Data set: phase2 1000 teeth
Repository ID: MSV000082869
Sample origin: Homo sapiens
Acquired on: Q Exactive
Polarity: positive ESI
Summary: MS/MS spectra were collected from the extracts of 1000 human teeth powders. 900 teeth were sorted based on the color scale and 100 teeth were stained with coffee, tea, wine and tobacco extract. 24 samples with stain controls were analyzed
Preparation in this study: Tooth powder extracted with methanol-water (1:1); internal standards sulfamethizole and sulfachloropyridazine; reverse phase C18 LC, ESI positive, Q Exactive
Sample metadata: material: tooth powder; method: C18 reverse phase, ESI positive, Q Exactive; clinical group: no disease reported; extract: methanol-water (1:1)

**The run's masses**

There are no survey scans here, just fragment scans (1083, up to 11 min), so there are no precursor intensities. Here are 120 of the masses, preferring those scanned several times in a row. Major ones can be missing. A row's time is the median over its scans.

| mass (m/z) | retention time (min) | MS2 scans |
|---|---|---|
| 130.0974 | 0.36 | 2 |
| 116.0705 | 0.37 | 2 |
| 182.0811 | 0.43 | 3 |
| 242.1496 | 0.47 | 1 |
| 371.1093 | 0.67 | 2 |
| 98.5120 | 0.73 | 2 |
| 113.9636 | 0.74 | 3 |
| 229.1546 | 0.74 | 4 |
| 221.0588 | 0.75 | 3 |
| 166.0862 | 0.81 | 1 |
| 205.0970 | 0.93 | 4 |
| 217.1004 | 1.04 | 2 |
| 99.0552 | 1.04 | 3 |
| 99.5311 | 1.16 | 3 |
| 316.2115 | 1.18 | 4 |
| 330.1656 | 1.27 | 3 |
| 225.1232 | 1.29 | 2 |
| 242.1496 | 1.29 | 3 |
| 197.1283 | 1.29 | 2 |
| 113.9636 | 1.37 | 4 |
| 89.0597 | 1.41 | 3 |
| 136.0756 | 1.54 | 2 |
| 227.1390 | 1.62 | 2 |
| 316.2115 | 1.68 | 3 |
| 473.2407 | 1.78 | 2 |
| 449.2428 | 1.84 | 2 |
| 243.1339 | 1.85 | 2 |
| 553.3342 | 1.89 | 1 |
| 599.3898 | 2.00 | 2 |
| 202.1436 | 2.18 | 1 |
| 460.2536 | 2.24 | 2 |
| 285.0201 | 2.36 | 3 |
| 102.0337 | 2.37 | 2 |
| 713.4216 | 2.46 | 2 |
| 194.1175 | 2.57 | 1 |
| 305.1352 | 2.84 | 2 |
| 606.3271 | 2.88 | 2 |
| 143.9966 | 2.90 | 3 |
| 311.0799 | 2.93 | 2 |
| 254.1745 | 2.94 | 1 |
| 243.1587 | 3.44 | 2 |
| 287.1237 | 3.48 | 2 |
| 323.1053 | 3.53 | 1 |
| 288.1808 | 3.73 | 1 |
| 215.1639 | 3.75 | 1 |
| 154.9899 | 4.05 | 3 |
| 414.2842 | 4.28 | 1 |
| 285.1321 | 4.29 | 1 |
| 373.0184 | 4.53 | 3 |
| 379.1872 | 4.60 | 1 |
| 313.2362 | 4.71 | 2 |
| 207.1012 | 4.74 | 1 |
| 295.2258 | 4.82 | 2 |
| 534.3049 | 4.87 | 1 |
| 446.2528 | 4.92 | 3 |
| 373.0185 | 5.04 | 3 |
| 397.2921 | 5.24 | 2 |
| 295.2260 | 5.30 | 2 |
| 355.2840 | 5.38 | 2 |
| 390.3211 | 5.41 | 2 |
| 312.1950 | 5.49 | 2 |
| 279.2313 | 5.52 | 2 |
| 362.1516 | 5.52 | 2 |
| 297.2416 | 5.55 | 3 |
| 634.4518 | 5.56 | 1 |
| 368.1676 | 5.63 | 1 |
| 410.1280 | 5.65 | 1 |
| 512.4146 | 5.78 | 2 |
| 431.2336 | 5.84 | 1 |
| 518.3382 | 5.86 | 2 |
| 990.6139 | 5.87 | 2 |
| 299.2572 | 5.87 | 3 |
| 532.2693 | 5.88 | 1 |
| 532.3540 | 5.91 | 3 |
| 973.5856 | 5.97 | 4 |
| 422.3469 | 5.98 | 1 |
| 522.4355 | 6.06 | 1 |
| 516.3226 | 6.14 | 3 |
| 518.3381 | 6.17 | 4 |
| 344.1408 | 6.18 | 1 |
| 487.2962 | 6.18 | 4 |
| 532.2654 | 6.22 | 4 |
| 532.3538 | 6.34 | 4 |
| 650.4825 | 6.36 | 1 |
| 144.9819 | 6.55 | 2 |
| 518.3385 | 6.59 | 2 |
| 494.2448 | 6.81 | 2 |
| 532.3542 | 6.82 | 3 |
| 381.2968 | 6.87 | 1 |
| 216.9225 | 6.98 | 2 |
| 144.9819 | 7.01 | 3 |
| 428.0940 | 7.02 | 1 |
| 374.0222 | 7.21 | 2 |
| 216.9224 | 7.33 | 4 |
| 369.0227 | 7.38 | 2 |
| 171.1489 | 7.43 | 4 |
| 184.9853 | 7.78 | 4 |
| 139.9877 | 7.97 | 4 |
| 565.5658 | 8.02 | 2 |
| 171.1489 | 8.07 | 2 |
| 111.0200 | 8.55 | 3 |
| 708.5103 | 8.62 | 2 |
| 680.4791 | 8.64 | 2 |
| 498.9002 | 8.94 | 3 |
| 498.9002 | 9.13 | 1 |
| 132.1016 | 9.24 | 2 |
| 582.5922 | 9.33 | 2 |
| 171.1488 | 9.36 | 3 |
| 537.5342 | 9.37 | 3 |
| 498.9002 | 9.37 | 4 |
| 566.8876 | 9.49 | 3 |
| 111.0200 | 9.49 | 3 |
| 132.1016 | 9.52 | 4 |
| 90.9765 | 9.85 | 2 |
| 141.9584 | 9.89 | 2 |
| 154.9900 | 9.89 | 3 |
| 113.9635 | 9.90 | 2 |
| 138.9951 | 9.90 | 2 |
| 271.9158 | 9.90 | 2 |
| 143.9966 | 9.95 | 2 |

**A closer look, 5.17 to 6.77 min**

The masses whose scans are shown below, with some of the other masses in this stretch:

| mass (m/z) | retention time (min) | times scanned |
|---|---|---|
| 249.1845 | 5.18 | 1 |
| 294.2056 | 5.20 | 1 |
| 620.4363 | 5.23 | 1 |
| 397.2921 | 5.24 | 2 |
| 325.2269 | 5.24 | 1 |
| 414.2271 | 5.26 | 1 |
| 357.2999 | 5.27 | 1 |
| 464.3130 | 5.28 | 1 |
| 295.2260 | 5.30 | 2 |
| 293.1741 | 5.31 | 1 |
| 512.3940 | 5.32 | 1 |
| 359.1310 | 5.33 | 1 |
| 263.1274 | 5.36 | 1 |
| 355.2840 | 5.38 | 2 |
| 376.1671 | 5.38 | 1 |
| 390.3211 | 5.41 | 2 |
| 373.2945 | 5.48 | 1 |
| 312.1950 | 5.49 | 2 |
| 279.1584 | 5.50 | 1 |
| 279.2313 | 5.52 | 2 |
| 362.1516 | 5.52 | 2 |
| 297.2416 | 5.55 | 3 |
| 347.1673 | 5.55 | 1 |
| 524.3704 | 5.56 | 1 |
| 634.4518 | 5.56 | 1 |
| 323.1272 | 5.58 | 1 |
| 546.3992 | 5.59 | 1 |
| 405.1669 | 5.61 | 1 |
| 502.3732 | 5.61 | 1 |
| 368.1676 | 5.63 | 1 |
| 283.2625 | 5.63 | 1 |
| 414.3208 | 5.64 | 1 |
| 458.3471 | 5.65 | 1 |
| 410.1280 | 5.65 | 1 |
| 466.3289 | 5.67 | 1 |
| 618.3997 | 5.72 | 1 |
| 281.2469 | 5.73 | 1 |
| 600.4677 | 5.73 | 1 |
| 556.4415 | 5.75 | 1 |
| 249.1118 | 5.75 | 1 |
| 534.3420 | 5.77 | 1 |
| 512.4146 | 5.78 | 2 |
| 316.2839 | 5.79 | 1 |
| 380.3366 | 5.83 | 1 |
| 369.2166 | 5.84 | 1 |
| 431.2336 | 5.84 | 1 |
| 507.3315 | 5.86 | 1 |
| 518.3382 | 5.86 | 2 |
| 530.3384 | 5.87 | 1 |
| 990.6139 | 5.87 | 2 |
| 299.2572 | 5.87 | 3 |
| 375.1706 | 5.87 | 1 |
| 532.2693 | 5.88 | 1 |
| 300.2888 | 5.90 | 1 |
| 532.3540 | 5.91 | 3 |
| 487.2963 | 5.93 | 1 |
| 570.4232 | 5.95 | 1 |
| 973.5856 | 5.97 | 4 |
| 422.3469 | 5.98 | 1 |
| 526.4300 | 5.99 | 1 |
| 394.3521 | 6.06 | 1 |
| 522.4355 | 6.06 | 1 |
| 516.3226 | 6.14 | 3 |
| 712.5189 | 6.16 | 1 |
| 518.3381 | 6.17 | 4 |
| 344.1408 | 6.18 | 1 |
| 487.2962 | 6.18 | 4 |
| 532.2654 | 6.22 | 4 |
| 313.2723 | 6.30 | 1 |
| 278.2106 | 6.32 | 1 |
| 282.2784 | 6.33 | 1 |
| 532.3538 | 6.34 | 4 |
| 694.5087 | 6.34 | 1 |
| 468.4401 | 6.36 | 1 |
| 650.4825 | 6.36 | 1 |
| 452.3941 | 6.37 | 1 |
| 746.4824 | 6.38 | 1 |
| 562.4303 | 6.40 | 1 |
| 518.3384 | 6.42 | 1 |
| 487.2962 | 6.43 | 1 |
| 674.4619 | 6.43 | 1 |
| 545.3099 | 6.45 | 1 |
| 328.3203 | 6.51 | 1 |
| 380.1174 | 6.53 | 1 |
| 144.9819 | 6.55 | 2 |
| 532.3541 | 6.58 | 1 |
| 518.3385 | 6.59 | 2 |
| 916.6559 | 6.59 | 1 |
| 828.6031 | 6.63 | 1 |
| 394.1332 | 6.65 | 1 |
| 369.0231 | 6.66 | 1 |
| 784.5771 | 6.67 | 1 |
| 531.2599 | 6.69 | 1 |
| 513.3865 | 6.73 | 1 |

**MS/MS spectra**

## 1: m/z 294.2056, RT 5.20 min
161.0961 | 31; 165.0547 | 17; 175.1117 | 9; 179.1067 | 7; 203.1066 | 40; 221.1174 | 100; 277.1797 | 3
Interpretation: Composition C17H28NO3+; not identified further. Estimated probability 1.00.
Peak assignments: 161.0961 C11H13O+ | 165.0547 C9H9O3+ | 175.1117 C12H15O+ | 179.1067 C11H15O2+ | 221.1174 C13H17O3+ (loss of C4H11N)

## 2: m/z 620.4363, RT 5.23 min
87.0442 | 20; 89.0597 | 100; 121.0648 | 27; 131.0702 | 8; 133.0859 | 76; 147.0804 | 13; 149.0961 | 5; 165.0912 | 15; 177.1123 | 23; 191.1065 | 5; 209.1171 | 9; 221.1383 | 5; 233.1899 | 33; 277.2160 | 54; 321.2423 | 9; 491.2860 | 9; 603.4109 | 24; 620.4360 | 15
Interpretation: Level 3: related to the [M+NH4]+ ion of Nonoxynol-9, CCCCCCCCCc1ccc(OCCOCCOCCOCCOCCOCCOCCOCCOCCO)cc1, with -CH2 (-14.0157 Da). So [M+NH4]+ of C32H58O10. Suggests one CH2 fewer (demethylated form or lower homolog). The formula is firmer than the structure.
Peak assignments: 87.0442 C4H7O2+ | 89.0597 C4H9O2+ | 121.0648 C8H9O+ | 131.0702 C6H11O3+ | 133.0859 C6H13O3+ | 147.0804 C10H11O+ | 149.0961 C10H13O+ | 165.0912 C10H13O2+ | 177.1123 C8H17O4+ | 191.1065 C12H15O2+ | 209.1171 C12H17O3+ | 221.1383 C10H21O5+ | 233.1899 C16H25O+ | 277.2160 C18H29O2+ | 321.2423 C20H33O3+ | 491.2860 C24H43O10+ | 603.4109 C32H59O10+ (loss of NH3) | 620.4360 precursor

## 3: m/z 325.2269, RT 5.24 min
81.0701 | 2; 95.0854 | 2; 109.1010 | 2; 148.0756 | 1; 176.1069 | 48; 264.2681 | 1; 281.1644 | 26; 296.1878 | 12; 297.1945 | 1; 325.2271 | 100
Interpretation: Composition C21H29N2O+; not identified further. Estimated probability 1.00.
Peak assignments: 176.1069 C11H14NO+ | 281.1644 C18H21N2O+ (loss of C3H8) | 296.1878 C19H24N2O+• | 325.2271 precursor

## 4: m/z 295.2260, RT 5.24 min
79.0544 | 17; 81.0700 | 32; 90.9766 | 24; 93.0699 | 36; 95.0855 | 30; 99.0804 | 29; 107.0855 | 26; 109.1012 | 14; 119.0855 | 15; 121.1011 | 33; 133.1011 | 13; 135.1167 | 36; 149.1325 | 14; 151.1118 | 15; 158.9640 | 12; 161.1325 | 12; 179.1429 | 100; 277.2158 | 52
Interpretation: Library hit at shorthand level: FA 18:3;O | C18H30O3 | [M+H]+.
Peak assignments: 79.0544 C6H7+ | 81.0700 C6H9+ | 93.0699 C7H9+ | 95.0855 C7H11+ | 99.0804 C6H11O+ | 107.0855 C8H11+ | 109.1012 C8H13+ | 119.0855 C9H11+ | 121.1011 C9H13+ | 133.1011 C10H13+ | 135.1167 C10H15+ | 149.1325 C11H17+ | 151.1118 C10H15O+ | 161.1325 C12H17+ | 179.1429 C12H19O+ | 277.2158 C18H29O2+ (loss of H2O)

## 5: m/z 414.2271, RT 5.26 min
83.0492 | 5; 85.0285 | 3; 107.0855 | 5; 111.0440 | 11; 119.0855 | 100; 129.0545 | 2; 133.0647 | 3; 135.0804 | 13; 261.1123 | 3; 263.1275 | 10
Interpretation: Composition C24H32NO5+; not identified further. Estimated probability 0.96.
Peak assignments: 83.0492 C5H7O+ | 107.0855 C8H11+ | 111.0440 C6H7O2+ | 119.0855 C9H11+ | 135.0804 C9H11O+ | 263.1275 C15H19O4+

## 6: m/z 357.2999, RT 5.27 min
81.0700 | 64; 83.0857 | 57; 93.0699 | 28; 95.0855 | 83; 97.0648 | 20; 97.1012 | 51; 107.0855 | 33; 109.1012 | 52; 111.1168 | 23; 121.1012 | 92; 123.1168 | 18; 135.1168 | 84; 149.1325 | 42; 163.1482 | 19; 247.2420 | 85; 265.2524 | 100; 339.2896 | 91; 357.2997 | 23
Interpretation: Lipid MG 18:1 (C21H40O4, [M+H]+), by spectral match. The chain is known only by its carbons and double bonds.
Peak assignments: 81.0700 C6H9+ | 83.0857 C6H11+ | 93.0699 C7H9+ | 95.0855 C7H11+ | 97.0648 C6H9O+ | 97.1012 C7H13+ | 107.0855 C8H11+ | 109.1012 C8H13+ | 111.1168 C8H15+ | 121.1012 C9H13+ | 123.1168 C9H15+ | 135.1168 C10H15+ | 149.1325 C11H17+ | 163.1482 C12H19+ | 247.2420 C18H31+ | 265.2524 C18H33O+ (loss of C3H8O3) | 339.2896 C21H39O3+ (loss of H2O) | 357.2997 precursor

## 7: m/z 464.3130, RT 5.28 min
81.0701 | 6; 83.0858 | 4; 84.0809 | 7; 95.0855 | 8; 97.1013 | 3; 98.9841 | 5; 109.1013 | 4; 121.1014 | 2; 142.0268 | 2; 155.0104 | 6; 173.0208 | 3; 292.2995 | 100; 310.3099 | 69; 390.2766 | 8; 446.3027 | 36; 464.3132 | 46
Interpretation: C23H47NO6P+; most likely C23H46NO6P as [M+H]+. No structure assigned. Estimated probability 0.97.
Peak assignments: 81.0701 C6H9+ | 84.0809 C5H10N+ | 95.0855 C7H11+ | 98.9841 H4O4P+ | 155.0104 C3H8O5P+ | 292.2995 C20H38N+ | 310.3099 C20H40NO+ | 390.2766 C20H41NO4P+ (loss of C3H6O2) | 446.3027 C23H45NO5P+ (loss of H2O) | 464.3132 precursor
Ranked candidates for C23H46NO6P [M+H]+: CCCCCC=CCC=CCCCCCCCCNCCOP(=O)(O)OCC(O)CO (in silico) 13% | not listed 87%

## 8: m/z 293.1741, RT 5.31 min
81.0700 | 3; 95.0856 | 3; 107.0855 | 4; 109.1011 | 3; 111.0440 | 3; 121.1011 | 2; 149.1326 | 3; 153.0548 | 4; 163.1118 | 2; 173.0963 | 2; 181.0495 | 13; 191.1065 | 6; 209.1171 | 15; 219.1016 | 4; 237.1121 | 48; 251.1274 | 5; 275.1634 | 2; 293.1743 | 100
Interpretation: C17H25O4+; most likely C17H24O4 as [M+H]+. No structure assigned. Estimated probability 0.79.
Peak assignments: 81.0700 C6H9+ | 95.0856 C7H11+ | 107.0855 C8H11+ | 109.1011 C8H13+ | 111.0440 C6H7O2+ | 121.1011 C9H13+ | 149.1326 C11H17+ | 153.0548 C8H9O3+ | 163.1118 C11H15O+ | 173.0963 C12H13O+ | 181.0495 C9H9O4+ | 191.1065 C12H15O2+ | 209.1171 C12H17O3+ (loss of C5H8O) | 219.1016 C13H15O3+ (loss of C4H10O) | 237.1121 C13H17O4+ (loss of C4H8) | 251.1274 C14H19O4+ (loss of C3H6) | 275.1634 C17H23O3+ (loss of H2O) | 293.1743 precursor

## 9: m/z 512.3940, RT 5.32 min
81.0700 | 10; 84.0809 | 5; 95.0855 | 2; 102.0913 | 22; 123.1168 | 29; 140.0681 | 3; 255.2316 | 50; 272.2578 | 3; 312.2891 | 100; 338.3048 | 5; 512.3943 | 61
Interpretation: Best ion formula, uncertain: C29H54NO6+. Estimated probability 0.77.
Peak assignments: 81.0700 C6H9+ | 84.0809 C5H10N+ | 102.0913 C5H12NO+ | 123.1168 C9H15+ | 255.2316 C16H31O2+ | 312.2891 C19H38NO2+ | 338.3048 C21H40NO2+ | 512.3943 precursor

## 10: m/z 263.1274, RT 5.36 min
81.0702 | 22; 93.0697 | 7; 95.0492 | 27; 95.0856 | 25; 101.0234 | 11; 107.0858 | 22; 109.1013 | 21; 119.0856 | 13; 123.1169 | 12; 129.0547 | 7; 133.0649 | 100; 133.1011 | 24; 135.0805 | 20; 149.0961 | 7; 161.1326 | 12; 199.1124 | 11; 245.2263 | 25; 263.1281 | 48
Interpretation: Composition C15H19O4+; not identified further. Estimated probability 1.00.
Peak assignments: 81.0702 C6H9+ | 93.0697 C7H9+ | 95.0492 C6H7O+ | 95.0856 C7H11+ | 101.0234 C4H5O3+ | 107.0858 C8H11+ | 109.1013 C8H13+ | 119.0856 C9H11+ | 123.1169 C9H15+ | 129.0547 C6H9O3+ | 133.0649 C9H9O+ | 133.1011 C10H13+ | 135.0805 C9H11O+ | 149.0961 C10H13O+ | 161.1326 C12H17+ | 199.1124 C14H15O+ (loss of CH2O2 + H2O) | 263.1281 precursor

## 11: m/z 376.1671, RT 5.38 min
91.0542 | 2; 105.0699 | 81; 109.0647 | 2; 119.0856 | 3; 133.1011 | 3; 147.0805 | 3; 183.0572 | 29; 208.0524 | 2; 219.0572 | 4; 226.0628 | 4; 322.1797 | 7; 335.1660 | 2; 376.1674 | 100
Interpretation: Composition C21H27ClNO3+; not identified further. Estimated probability 0.92. Likely class: Prenol lipids.
Peak assignments: 105.0699 C8H9+ | 183.0572 C10H12ClO+ | 219.0572 C13H12ClO+ | 226.0628 C11H13ClNO2+ | 322.1797 C21H24NO2+ | 376.1674 precursor

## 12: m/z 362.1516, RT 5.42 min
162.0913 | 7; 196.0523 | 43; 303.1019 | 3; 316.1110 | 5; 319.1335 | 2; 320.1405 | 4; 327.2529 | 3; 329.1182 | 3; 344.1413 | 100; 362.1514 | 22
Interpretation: C20H25ClNO3+; most likely C20H24ClNO3 as [M+H]+. No structure assigned. Estimated probability 0.95.
Peak assignments: 162.0913 C10H12NO+ | 196.0523 C10H11ClNO+ | 316.1110 C18H19ClNO2+ (loss of C2H6O) | 344.1413 C20H23ClNO2+ (loss of H2O) | 362.1514 precursor

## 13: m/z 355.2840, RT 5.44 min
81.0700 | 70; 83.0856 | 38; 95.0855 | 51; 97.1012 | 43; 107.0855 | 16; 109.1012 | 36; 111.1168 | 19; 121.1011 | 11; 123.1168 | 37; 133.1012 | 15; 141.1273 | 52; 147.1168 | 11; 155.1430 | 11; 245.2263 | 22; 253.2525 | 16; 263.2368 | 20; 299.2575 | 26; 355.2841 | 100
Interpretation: Composition C21H39O4+; not identified further. Estimated probability 1.00.
Peak assignments: 81.0700 C6H9+ | 83.0856 C6H11+ | 95.0855 C7H11+ | 97.1012 C7H13+ | 107.0855 C8H11+ | 109.1012 C8H13+ | 111.1168 C8H15+ | 121.1011 C9H13+ | 123.1168 C9H15+ | 133.1012 C10H13+ | 141.1273 C9H17O+ | 147.1168 C11H15+ | 155.1430 C10H19O+ | 245.2263 C18H29+ | 253.2525 C17H33O+ | 263.2368 C18H31O+ (loss of C3H8O3) | 299.2575 C18H35O3+ (loss of C3H4O) | 355.2841 precursor

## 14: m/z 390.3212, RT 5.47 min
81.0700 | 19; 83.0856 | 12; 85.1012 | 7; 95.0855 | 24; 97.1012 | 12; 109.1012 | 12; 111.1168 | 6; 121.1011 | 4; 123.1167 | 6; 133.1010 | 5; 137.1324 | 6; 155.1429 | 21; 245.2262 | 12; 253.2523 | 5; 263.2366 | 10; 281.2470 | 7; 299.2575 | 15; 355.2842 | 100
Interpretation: Composition C21H44NO5+; not identified further. Estimated probability 1.00.
Peak assignments: 81.0700 C6H9+ | 83.0856 C6H11+ | 85.1012 C6H13+ | 95.0855 C7H11+ | 97.1012 C7H13+ | 109.1012 C8H13+ | 111.1168 C8H15+ | 123.1167 C9H15+ | 133.1010 C10H13+ | 137.1324 C10H17+ | 155.1429 C10H19O+ | 245.2262 C18H29+ | 253.2523 C17H33O+ | 263.2366 C18H31O+ | 281.2470 C18H33O2+ | 299.2575 C18H35O3+ (loss of C3H9NO2) | 355.2842 C21H39O4+ (loss of H2O + NH3)

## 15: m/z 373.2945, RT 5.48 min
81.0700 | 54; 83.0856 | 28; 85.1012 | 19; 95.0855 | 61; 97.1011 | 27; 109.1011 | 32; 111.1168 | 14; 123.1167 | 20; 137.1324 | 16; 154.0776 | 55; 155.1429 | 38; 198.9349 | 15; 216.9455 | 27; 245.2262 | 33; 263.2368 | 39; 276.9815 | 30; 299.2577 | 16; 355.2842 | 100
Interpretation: Tentatively the lipid MG 18:1;O (C21H40O5, [M+H]+). Estimated probability 0.68.
Peak assignments: 81.0700 C6H9+ | 83.0856 C6H11+ | 85.1012 C6H13+ | 95.0855 C7H11+ | 97.1011 C7H13+ | 109.1011 C8H13+ | 111.1168 C8H15+ | 123.1167 C9H15+ | 137.1324 C10H17+ | 155.1429 C10H19O+ | 245.2262 C18H29+ | 263.2368 C18H31O+ | 299.2577 C18H35O3+ (loss of C3H6O2) | 355.2842 C21H39O4+ (loss of H2O)

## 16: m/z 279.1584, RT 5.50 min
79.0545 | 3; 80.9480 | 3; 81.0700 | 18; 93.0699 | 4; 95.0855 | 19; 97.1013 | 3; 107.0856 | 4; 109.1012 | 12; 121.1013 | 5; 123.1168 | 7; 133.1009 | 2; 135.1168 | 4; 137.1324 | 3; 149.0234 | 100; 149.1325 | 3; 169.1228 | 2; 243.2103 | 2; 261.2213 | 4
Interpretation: Level 3: C16H22O4 | [M+H]+ | Dibutyl phthalate or isomer | CCCCOC(=O)c1ccccc1C(=O)OCCCC.
Peak assignments: 81.0700 C6H9+ | 93.0699 C7H9+ | 95.0855 C7H11+ | 109.1012 C8H13+ | 121.1013 C9H13+ | 123.1168 C9H15+ | 133.1009 C10H13+ | 135.1168 C10H15+ | 137.1324 C10H17+ | 149.0234 C8H5O3+

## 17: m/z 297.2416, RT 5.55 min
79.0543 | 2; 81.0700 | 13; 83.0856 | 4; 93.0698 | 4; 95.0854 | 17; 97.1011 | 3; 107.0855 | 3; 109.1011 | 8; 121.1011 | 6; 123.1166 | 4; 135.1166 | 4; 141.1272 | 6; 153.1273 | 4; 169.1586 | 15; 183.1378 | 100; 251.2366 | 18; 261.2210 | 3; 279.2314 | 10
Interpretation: Composition C18H33O3+; not identified further. Estimated probability 0.99.
Peak assignments: 81.0700 C6H9+ | 93.0698 C7H9+ | 95.0854 C7H11+ | 109.1011 C8H13+ | 121.1011 C9H13+ | 135.1166 C10H15+ | 141.1272 C9H17O+ | 153.1273 C10H17O+ | 169.1586 C11H21O+ | 183.1378 C11H19O2+ | 251.2366 C17H31O+ (loss of CH2O2) | 279.2314 C18H31O2+ (loss of H2O)

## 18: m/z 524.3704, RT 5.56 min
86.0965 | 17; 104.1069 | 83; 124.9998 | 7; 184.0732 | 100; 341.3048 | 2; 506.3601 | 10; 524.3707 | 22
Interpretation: Fragments are those of a lysophosphatidylcholine. Mass fits LPC 18:0, C26H54NO7P, as [M+H]+.
Peak assignments: 86.0965 C5H12N+ | 104.1069 C5H14NO+ | 124.9998 C2H6O4P+ | 184.0732 C5H15NO4P+ | 506.3601 C26H53NO6P+ (loss of H2O) | 524.3707 precursor

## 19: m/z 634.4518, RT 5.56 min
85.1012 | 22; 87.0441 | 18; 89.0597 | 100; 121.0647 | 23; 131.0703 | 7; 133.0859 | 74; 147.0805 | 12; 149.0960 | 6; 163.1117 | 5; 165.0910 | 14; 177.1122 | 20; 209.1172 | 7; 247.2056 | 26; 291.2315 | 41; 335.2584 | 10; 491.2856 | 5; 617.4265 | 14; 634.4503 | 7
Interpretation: [M+NH4]+ of Nonoxynol-9 (C33H60O10); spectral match. C(CCCCC)CCCc1ccc(OCCOCCOCCOCCOCCOCCOCCOCCOCCO)cc1.
Peak assignments: 85.1012 C6H13+ (*CCCCCC) | 87.0441 C4H7O2+ | 89.0597 C4H9O2+ (*CCOCCO) | 121.0647 C8H9O+ | 131.0703 C6H11O3+ | 133.0859 C6H13O3+ (*CCOCCOCCO) | 147.0805 C10H11O+ | 149.0960 C10H13O+ | 163.1117 C11H15O+ | 165.0910 C10H13O2+ | 177.1122 C8H17O4+ (*CCOCCOCCOCCO) | 209.1172 C12H17O3+ | 247.2056 C17H27O+ (*CCOc1ccc(CCCCCCCCC)cc1) | 291.2315 C19H31O2+ (*CCOCCOc1ccc(CCCCCCCCC)cc1) | 335.2584 C21H35O3+ (*CCOCCOCCOc1ccc(CCCCCCCCC)cc1) | 491.2856 C24H43O10+ (*c1ccc(OCCOCCOCCOCCOCCOCCOCCOCCOCCO)cc1) | 617.4265 C33H61O10+ (loss of NH3) | 634.4503 precursor

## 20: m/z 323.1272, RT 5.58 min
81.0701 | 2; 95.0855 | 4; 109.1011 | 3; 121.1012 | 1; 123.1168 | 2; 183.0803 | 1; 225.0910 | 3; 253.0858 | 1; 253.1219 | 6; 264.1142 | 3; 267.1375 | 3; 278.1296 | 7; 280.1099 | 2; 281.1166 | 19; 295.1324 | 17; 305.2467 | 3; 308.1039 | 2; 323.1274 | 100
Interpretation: Composition C20H19O4+; not identified further. Estimated probability 0.93.
Peak assignments: 81.0701 C6H9+ | 95.0855 C7H11+ | 109.1011 C8H13+ | 121.1012 C9H13+ | 183.0803 C13H11O+ | 225.0910 C15H13O2+ (loss of C5H6O2) | 253.0858 C16H13O3+ (loss of C4H6O) | 253.1219 C17H17O2+ (loss of C3H2O2) | 264.1142 C18H16O2+• | 267.1375 C18H19O2+ (loss of C2O2) | 278.1296 C19H18O2+• | 280.1099 C18H16O3+• | 281.1166 C18H17O3+ (loss of C2H2O) | 295.1324 C19H19O3+ (loss of CO) | 323.1274 precursor

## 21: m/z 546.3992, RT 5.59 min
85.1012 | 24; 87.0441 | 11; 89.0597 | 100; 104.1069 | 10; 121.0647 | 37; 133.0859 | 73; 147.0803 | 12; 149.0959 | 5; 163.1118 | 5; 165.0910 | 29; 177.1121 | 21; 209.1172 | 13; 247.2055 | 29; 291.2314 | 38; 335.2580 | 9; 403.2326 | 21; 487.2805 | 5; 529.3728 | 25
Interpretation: Composition C29H56NO8+; not identified further. Estimated probability 1.00.
Peak assignments: 85.1012 C6H13+ | 87.0441 C4H7O2+ | 121.0647 C8H9O+ | 147.0803 C10H11O+ | 149.0959 C10H13O+ | 163.1118 C11H15O+ | 165.0910 C10H13O2+ | 209.1172 C12H17O3+ | 247.2055 C17H27O+ | 291.2314 C19H31O2+ | 403.2326 C20H35O8+ | 529.3728 C29H53O8+ (loss of NH3)

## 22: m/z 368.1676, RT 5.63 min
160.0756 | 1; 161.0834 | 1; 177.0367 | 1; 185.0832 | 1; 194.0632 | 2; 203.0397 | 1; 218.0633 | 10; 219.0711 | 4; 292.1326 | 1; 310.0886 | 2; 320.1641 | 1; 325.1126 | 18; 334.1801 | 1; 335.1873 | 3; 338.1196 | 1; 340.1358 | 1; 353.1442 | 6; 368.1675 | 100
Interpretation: C22H26NO2S+; most likely C22H25NO2S as [M+H]+. No structure assigned. Estimated probability 0.81.
Peak assignments: 194.0632 C10H12NOS+ | 218.0633 C12H12NOS+ | 219.0711 C12H13NOS+• | 292.1326 C19H18NO2+ (loss of C3H8S) | 310.0886 C18H16NO2S+ (loss of C4H10) | 320.1641 C21H22NO2+ (loss of CH4S) | 325.1126 C19H19NO2S+• | 335.1873 C22H25NO2+• | 353.1442 C21H23NO2S+• | 368.1675 precursor

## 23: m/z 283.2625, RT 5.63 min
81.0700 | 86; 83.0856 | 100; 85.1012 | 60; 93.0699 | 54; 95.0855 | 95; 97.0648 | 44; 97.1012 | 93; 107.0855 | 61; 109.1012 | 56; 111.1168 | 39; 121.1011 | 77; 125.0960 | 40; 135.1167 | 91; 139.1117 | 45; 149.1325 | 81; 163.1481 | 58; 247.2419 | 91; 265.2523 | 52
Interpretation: Composition C18H35O2+; not identified further. Estimated probability 1.00.
Peak assignments: 81.0700 C6H9+ | 83.0856 C6H11+ | 85.1012 C6H13+ | 93.0699 C7H9+ | 95.0855 C7H11+ | 97.0648 C6H9O+ | 97.1012 C7H13+ | 107.0855 C8H11+ | 109.1012 C8H13+ | 111.1168 C8H15+ | 121.1011 C9H13+ | 125.0960 C8H13O+ | 135.1167 C10H15+ | 139.1117 C9H15O+ | 149.1325 C11H17+ | 247.2419 C18H31+ (loss of 2 H2O) | 265.2523 C18H33O+ (loss of H2O)

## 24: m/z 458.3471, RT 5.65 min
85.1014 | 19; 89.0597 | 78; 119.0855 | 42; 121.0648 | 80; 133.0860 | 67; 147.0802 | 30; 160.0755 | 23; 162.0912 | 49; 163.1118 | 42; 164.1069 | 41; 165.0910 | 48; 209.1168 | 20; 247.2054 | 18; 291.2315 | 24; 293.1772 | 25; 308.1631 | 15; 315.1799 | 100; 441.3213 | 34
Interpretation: Composition C25H48NO6+; not identified further. Estimated probability 1.00. Likely class: Benzene and substituted derivatives.
Peak assignments: 85.1014 C6H13+ | 119.0855 C9H11+ | 121.0648 C8H9O+ | 147.0802 C10H11O+ | 160.0755 C10H10NO+ | 162.0912 C10H12NO+ | 163.1118 C11H15O+ | 164.1069 C10H14NO+ | 165.0910 C10H13O2+ | 209.1168 C12H17O3+ | 247.2054 C17H27O+ | 315.1799 C16H27O6+ | 441.3213 C25H45O6+ (loss of NH3)

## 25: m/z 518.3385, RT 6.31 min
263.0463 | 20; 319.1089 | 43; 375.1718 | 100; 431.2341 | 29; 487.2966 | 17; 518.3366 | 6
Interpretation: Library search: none. Tentative formulas, best first: C30H49NO4P+ 0.37. Precursor loses CH5N to 487.2966.

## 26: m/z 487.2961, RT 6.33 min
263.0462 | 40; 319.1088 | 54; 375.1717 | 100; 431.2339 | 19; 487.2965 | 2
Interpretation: [M+H]+ of C29H43O4P; best candidate, uncertain: CC(C)(C)c1cc2c(c(C(C)(C)C)c1)OP(=O)(O)Oc1c(cc(C(C)(C)C)cc1C(C)(C)C)C2. Estimated probability 0.54.
Peak assignments: 263.0462 C13H12O4P+ | 319.1088 C17H20O4P+ | 375.1717 C21H28O4P+ | 431.2339 C25H36O4P+ (loss of C4H8) | 487.2965 precursor
Ranked candidates for C29H43O4P [M+H]+: CC(C)(C)c1cc2c(c(C(C)(C)C)c1)OP(=O)(O)Oc1c(cc(C(C)(C)C)cc1C(C)(C)C)C2 54% | CC(C)(C)c1ccc2c(C(C)(C)C)c1Cc1c(C(C)(C)C)ccc(c1C(C)(C)C)OP(=O)(O)O2 4% | COP1(=O)Oc2c(cc(C(C)(C)C)cc2C(C)(C)C)-c2cc(C(C)(C)C)cc(C(C)(C)C)c2O1 4% | CC(C)(C)c1cc2c(c(C(C)(C)C)c1)Cc1c(cc(C(C)(C)C)cc1C(C)(C)C)OP(=O)(O)O2 4% | not listed 34%

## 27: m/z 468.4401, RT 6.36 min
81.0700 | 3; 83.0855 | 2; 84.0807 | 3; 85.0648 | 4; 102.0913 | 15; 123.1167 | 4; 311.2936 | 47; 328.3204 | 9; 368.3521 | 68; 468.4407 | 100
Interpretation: Likely CCCCCCCCCCCCCCCCCC(=O)OCCN1C(C)(C)CC(O)CC1(C)C or a close isomer (C29H57NO3, [M+H]+). Estimated probability 0.71. Likely class: Fatty Acyls.
Peak assignments: 81.0700 C6H9+ | 84.0807 C5H10N+ | 85.0648 C5H9O+ | 102.0913 C5H12NO+ | 123.1167 C9H15+ | 311.2936 C20H39O2+ | 328.3204 C20H42NO2+ | 368.3521 C23H46NO2+ | 468.4407 precursor

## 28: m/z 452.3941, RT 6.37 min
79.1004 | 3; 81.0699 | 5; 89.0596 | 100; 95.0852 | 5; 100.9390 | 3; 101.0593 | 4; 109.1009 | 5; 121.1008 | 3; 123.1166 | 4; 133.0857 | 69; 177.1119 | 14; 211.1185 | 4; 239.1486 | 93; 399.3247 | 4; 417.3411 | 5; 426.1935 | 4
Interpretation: Likely CCCCCCCCCCCCCCOCCOCCOCCOCCOCCO or a close isomer (C24H50O6, [M+NH4]+). Estimated probability 0.73. Likely class: Organooxygen compounds.
Peak assignments: 81.0699 C6H9+ | 95.0852 C7H11+ | 101.0593 C5H9O2+ | 109.1009 C8H13+ | 239.1486 C10H23O6+

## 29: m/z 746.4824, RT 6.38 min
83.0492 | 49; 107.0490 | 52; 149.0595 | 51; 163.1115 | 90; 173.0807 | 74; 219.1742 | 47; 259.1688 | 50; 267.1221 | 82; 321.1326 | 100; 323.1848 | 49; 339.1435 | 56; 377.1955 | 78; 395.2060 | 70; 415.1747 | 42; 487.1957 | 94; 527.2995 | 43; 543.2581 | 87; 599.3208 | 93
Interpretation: C42H68NO10+; most likely C42H64O10 as [M+NH4]+. No structure assigned. Estimated probability 0.88.
Peak assignments: 83.0492 C5H7O+ | 107.0490 C7H7O+ | 149.0595 C9H9O2+ | 163.1115 C11H15O+ | 173.0807 C8H13O4+ | 219.1742 C15H23O+ | 259.1688 C17H23O2+ | 267.1221 C14H19O5+ | 321.1326 C17H21O6+ | 323.1848 C18H27O5+ | 339.1435 C17H23O7+ | 377.1955 C21H29O6+ | 395.2060 C21H31O7+ | 415.1747 C23H27O7+ | 527.2995 C31H43O7+
Ranked candidates for C42H64O10 [M+NH4]+: CC(C)(C)c1cc(CCC(=O)OCC(CO)(COC(=O)CCO)COC(=O)CCc2cc(C(C)(C)C)c(O)c(C(C)(C)C)c2)cc(C(C)(C)C)c1O (in silico) 6% | CC(C)(C)c1cc(CCC(=O)OCC(CO)(COCCC(=O)O)COC(=O)CCc2cc(C(C)(C)C)c(O)c(C(C)(C)C)c2)cc(C(C)(C)C)c1O (in silico) 6% | not listed 88%

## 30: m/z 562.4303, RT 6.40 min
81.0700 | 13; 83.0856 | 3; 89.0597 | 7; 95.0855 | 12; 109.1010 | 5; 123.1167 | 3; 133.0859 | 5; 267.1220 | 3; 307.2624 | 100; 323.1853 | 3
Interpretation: [M+NH4]+ of C30H56O8; a weak lead is CCCCCC=CCC=CCCCCCCCC(=O)OCCOCCOCCOCCOCCOCCO or something close to it. Estimated probability 0.65.
Peak assignments: 81.0700 C6H9+ | 95.0855 C7H11+ | 109.1010 C8H13+ | 307.2624 C20H35O2+

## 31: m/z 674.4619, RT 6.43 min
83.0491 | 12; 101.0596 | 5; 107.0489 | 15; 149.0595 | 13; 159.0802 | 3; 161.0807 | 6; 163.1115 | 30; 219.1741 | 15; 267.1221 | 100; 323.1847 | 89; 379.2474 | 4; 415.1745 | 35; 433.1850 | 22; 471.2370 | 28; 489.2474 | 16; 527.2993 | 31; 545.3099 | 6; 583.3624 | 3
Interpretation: Likely CC(C)(C)c1cc(CCC(=O)OCC(CO)(CO)COC(=O)CCc2cc(C(C)(C)C)c(O)c(C(C)(C)C)c2)cc(C(C)(C)C)c1O (C39H60O8, [M+NH4]+). Estimated probability 0.77.
Peak assignments: 83.0491 C5H7O+ | 101.0596 C5H9O2+ | 107.0489 C7H7O+ hydroxybenzyl | 149.0595 C9H9O2+ | 161.0807 C7H13O4+ | 163.1115 C11H15O+ | 219.1741 C15H23O+ (*Cc1cc(C(C)(C)C)c(O)c(C(C)(C)C)c1) | 267.1221 C14H19O5+ | 323.1847 C18H27O5+ | 379.2474 C22H35O5+ | 433.1850 C23H29O8+ | 489.2474 C27H37O8+ | 545.3099 C31H45O8+
Ranked candidates for C39H60O8 [M+NH4]+: CC(C)(C)c1cc(CCC(=O)OCC(CO)(CO)COC(=O)CCc2cc(C(C)(C)C)c(O)c(C(C)(C)C)c2)cc(C(C)(C)C)c1O 77% | not listed 23%

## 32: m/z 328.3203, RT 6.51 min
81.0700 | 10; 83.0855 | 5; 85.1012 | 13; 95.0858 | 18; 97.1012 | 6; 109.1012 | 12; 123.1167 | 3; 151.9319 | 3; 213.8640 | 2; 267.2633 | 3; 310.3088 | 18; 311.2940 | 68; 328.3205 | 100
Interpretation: Likely NAE 18:0, CCCCCCCCCCCCCCCCCC(=O)NCCO or a close isomer (C20H41NO2, [M+H]+). Estimated probability 0.82.
Peak assignments: 81.0700 C6H9+ | 83.0855 C6H11+ | 85.1012 C6H13+ | 95.0858 C7H11+ | 97.1012 C7H13+ | 109.1012 C8H13+ | 123.1167 C9H15+ | 310.3088 C20H40NO+ (loss of H2O) | 311.2940 C20H39O2+ (loss of NH3) | 328.3205 precursor

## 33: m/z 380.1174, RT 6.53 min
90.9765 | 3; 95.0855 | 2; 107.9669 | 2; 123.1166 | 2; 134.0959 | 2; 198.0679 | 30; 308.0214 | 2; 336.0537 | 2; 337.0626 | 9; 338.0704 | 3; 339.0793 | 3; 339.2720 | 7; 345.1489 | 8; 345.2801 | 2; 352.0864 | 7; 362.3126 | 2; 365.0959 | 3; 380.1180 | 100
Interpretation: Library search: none. Tentative formulas, best first: C14H22NO11+ 0.30; C20H24Cl2NO2+ 0.24. Precursor loses C2H4 to 352.0864. Low-mass fragments fit 134.0959 C9H12N+, 123.1166 C9H15+, 95.0855 C7H11+.

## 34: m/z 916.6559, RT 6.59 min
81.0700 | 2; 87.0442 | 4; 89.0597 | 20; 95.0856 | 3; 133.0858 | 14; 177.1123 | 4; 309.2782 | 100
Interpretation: Likely CCCCCCCCC=CCCCCCCCC(=O)OCCOCCOCCOCCOCCOCCOCCOCCOCCOCCOCCOCCOCCOCCO or a close isomer (C46H90O16, [M+NH4]+). Estimated probability 0.75.
Peak assignments: 89.0597 C4H9O2+ | 133.0858 C6H13O3+ | 309.2782 C20H37O2+

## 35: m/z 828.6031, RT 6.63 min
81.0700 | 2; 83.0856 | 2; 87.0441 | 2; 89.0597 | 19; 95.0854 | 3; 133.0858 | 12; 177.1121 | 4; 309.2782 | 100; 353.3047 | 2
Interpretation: [M+NH4]+ of C42H82O14; a weak lead is CCCCCCCCC=CCCCCCCCC(=O)OCCOCCOCCOCCOCCOCCOCCOCCOCCOCCOCCOCCO or something close to it. Estimated probability 0.68.
Peak assignments: 89.0597 C4H9O2+ | 133.0858 C6H13O3+ | 309.2782 C20H37O2+

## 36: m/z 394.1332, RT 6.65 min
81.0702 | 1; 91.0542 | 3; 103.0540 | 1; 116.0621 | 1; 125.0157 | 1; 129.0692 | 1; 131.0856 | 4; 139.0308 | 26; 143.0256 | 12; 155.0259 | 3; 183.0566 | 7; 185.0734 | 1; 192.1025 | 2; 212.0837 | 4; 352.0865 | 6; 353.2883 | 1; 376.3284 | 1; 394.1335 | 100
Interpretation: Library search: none. Tentative formulas, best first: C21H26Cl2NO2+ 0.49. Precursor loses C3H6 to 352.0865. Low-mass fragments fit 131.0856 C10H11+, 91.0542 C7H7+.

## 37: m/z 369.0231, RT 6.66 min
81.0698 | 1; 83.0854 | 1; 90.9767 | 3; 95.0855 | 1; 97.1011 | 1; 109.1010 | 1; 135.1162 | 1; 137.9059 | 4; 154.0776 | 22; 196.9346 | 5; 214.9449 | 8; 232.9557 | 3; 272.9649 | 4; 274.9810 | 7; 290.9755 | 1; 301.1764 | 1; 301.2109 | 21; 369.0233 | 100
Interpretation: Likely inorganic or metal-containing ion. Estimated probability 0.80.

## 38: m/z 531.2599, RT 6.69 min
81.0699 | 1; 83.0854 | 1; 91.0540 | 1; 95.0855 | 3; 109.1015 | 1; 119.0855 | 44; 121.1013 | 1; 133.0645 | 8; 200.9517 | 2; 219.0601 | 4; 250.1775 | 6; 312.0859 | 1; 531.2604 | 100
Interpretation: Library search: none. No formula scored well. Low-mass fragments fit 119.0855 C9H11+, 95.0855 C7H11+.

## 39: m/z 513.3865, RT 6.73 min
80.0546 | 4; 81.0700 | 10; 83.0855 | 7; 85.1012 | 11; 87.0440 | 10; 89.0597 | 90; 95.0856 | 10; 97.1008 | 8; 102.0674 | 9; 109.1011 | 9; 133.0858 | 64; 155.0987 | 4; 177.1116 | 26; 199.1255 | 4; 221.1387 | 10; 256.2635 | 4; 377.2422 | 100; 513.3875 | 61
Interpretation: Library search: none. No formula scored well. Low-mass fragments fit 133.0858 C6H13O3+, 109.1011 C8H13+, 97.1008 C7H13+, 95.0856 C7H11+, 89.0597 C4H9O2+, 87.0440 C4H7O2+, 85.1012 C6H13+, 83.0855 C6H11+, 81.0700 C6H9+. Possible markers: 133.0858 (polyethylene glycol unit), 89.0597 (polyethylene glycol unit).

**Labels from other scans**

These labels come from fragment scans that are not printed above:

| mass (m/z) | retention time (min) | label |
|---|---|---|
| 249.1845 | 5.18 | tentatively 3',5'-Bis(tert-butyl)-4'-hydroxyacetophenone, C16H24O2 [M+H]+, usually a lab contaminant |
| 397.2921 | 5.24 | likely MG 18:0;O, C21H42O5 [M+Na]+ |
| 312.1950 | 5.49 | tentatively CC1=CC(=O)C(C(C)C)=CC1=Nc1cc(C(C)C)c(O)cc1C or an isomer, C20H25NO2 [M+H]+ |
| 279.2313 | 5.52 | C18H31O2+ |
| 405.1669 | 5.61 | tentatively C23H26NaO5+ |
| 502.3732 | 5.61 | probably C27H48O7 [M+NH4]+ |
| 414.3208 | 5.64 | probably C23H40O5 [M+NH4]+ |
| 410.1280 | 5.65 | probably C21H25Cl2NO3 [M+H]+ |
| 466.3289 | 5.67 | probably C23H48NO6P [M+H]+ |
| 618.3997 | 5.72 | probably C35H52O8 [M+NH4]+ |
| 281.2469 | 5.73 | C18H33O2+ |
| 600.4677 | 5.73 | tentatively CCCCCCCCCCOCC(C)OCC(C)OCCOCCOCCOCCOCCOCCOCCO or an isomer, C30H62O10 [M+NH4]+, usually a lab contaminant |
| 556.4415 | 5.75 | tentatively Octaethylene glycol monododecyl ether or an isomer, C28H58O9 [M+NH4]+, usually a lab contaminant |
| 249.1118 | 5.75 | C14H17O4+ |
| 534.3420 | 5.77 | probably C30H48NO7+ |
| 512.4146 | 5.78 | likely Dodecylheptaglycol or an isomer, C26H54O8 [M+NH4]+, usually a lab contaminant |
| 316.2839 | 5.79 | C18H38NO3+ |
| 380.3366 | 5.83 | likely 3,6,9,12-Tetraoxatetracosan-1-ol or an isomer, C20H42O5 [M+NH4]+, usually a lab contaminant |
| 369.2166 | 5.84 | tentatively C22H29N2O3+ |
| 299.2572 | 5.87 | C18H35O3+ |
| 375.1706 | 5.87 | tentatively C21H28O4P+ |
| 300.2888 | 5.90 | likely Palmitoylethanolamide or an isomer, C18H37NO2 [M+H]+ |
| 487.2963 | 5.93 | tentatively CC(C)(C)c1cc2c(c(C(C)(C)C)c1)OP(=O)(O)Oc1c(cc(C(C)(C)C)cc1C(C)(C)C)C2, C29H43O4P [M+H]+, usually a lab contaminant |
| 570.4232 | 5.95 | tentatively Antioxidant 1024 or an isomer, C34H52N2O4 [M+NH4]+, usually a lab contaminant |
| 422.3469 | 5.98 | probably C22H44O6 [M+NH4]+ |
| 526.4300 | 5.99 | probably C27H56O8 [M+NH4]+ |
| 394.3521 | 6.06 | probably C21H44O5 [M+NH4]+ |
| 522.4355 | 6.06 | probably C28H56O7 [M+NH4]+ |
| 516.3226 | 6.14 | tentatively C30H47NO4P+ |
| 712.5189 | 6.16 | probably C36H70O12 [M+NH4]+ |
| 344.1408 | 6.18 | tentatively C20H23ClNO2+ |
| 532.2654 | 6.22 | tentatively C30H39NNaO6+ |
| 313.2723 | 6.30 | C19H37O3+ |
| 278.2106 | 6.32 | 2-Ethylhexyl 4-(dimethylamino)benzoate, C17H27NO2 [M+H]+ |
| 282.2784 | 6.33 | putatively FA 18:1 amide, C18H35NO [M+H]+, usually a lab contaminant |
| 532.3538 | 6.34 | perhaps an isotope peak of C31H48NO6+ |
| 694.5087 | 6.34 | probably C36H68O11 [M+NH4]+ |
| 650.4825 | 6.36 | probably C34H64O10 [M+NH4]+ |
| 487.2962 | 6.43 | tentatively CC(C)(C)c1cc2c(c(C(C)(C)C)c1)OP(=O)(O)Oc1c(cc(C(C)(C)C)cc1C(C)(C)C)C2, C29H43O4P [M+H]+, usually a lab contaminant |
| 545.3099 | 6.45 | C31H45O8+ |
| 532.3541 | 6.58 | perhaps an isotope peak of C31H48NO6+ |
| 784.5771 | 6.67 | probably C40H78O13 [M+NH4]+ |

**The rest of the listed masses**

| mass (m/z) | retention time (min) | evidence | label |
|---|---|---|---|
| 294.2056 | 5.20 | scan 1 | C17H28NO3+ |
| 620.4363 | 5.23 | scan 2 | probably C32H58O10 [M+NH4]+ |
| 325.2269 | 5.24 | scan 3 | C21H29N2O+ |
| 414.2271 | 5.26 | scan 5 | C24H32NO5+ |
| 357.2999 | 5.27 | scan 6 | putatively MG 18:1, C21H40O4 [M+H]+ |
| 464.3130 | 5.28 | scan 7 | probably C23H46NO6P [M+H]+ |
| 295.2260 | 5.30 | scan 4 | putatively FA 18:3;O, C18H30O3 [M+H]+ |
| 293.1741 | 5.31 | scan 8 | probably C17H24O4 [M+H]+ |
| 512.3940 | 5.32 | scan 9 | tentatively C29H54NO6+ |
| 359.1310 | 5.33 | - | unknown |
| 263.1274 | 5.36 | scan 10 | C15H19O4+ |
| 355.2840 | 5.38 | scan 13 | C21H39O4+ |
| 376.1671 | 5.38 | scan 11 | C21H27ClNO3+ |
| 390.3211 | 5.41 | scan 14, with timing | probably [M+NH4]+ of the molecule that gives 373.2945 (tentatively MG 18:1;O) |
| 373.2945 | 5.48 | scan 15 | tentatively MG 18:1;O, C21H40O5 [M+H]+ |
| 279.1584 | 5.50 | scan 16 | tentatively Dibutyl phthalate or an isomer, C16H22O4 [M+H]+, usually a lab contaminant |
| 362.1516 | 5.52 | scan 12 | probably C20H24ClNO3 [M+H]+ |
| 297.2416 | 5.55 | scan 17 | C18H33O3+ |
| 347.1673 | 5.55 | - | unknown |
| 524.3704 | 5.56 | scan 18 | LPC 18:0, C26H54NO7P [M+H]+ |
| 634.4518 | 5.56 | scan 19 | putatively Nonoxynol-9, C33H60O10 [M+NH4]+, usually a lab contaminant |
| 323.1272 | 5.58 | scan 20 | C20H19O4+ |
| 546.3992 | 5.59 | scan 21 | C29H56NO8+ |
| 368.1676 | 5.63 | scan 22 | probably C22H25NO2S [M+H]+ |
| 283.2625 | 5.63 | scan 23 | C18H35O2+ |
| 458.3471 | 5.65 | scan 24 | C25H48NO6+ |
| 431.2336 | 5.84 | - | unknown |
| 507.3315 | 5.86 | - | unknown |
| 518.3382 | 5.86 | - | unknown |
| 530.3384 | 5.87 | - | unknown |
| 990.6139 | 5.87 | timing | probably [2M+NH4]+ of the molecule that gives 487.2963 (C29H43O4P), usually a lab contaminant |
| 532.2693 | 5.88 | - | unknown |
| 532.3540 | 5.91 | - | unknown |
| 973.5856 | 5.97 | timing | probably [2M+H]+ of the molecule that gives 487.2963 (C29H43O4P), usually a lab contaminant |
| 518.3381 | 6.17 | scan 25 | unknown |
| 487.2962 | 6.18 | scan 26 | tentatively CC(C)(C)c1cc2c(c(C(C)(C)C)c1)OP(=O)(O)Oc1c(cc(C(C)(C)C)cc1C(C)(C)C)C2, C29H43O4P [M+H]+, usually a lab contaminant |
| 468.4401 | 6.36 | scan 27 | likely CCCCCCCCCCCCCCCCCC(=O)OCCN1C(C)(C)CC(O)CC1(C)C or an isomer, C29H57NO3 [M+H]+, usually a lab contaminant |
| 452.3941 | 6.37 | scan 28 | likely CCCCCCCCCCCCCCOCCOCCOCCOCCOCCO or an isomer, C24H50O6 [M+NH4]+, usually a lab contaminant |
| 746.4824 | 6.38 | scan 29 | probably C42H64O10 [M+NH4]+ |
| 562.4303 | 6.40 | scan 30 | tentatively CCCCCC=CCC=CCCCCCCCC(=O)OCCOCCOCCOCCOCCOCCO or an isomer, C30H56O8 [M+NH4]+, usually a lab contaminant |
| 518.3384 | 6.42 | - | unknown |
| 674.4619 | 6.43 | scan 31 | likely CC(C)(C)c1cc(CCC(=O)OCC(CO)(CO)COC(=O)CCc2cc(C(C)(C)C)c(O)c(C(C)(C)C)c2)cc(C(C)(C)C)c1O, C39H60O8 [M+NH4]+, usually a lab contaminant |
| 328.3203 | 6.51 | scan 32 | likely NAE 18:0 or an isomer, C20H41NO2 [M+H]+ |
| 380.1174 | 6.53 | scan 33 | unknown |
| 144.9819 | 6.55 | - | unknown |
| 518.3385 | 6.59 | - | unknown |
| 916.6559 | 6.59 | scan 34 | likely CCCCCCCCC=CCCCCCCCC(=O)OCCOCCOCCOCCOCCOCCOCCOCCOCCOCCOCCOCCOCCOCCO or an isomer, C46H90O16 [M+NH4]+, usually a lab contaminant |
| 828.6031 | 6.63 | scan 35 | tentatively CCCCCCCCC=CCCCCCCCC(=O)OCCOCCOCCOCCOCCOCCOCCOCCOCCOCCOCCOCCO or an isomer, C42H82O14 [M+NH4]+, usually a lab contaminant |
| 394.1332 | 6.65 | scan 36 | unknown |
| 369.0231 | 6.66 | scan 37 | probably an inorganic or metal-containing ion |
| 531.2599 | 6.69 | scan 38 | unknown |
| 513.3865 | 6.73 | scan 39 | unknown |

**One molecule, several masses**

- At 5.48 min, 2 masses probably come from one molecule, tentatively MG 18:1;O (C21H40O5): 373.2945 [M+H]+ and 390.3211 [M+NH4]+.
- At 5.93 min, 3 masses probably come from one molecule, tentatively CC(C)(C)c1cc2c(c(C(C)(C)C)c1)OP(=O)(O)Oc1c(cc(C(C)(C)C)cc1C(C)(C)C)C2 (C29H43O4P), usually a lab contaminant: 487.2963 [M+H]+, 973.5856 [2M+H]+ and 990.6139 [2M+NH4]+.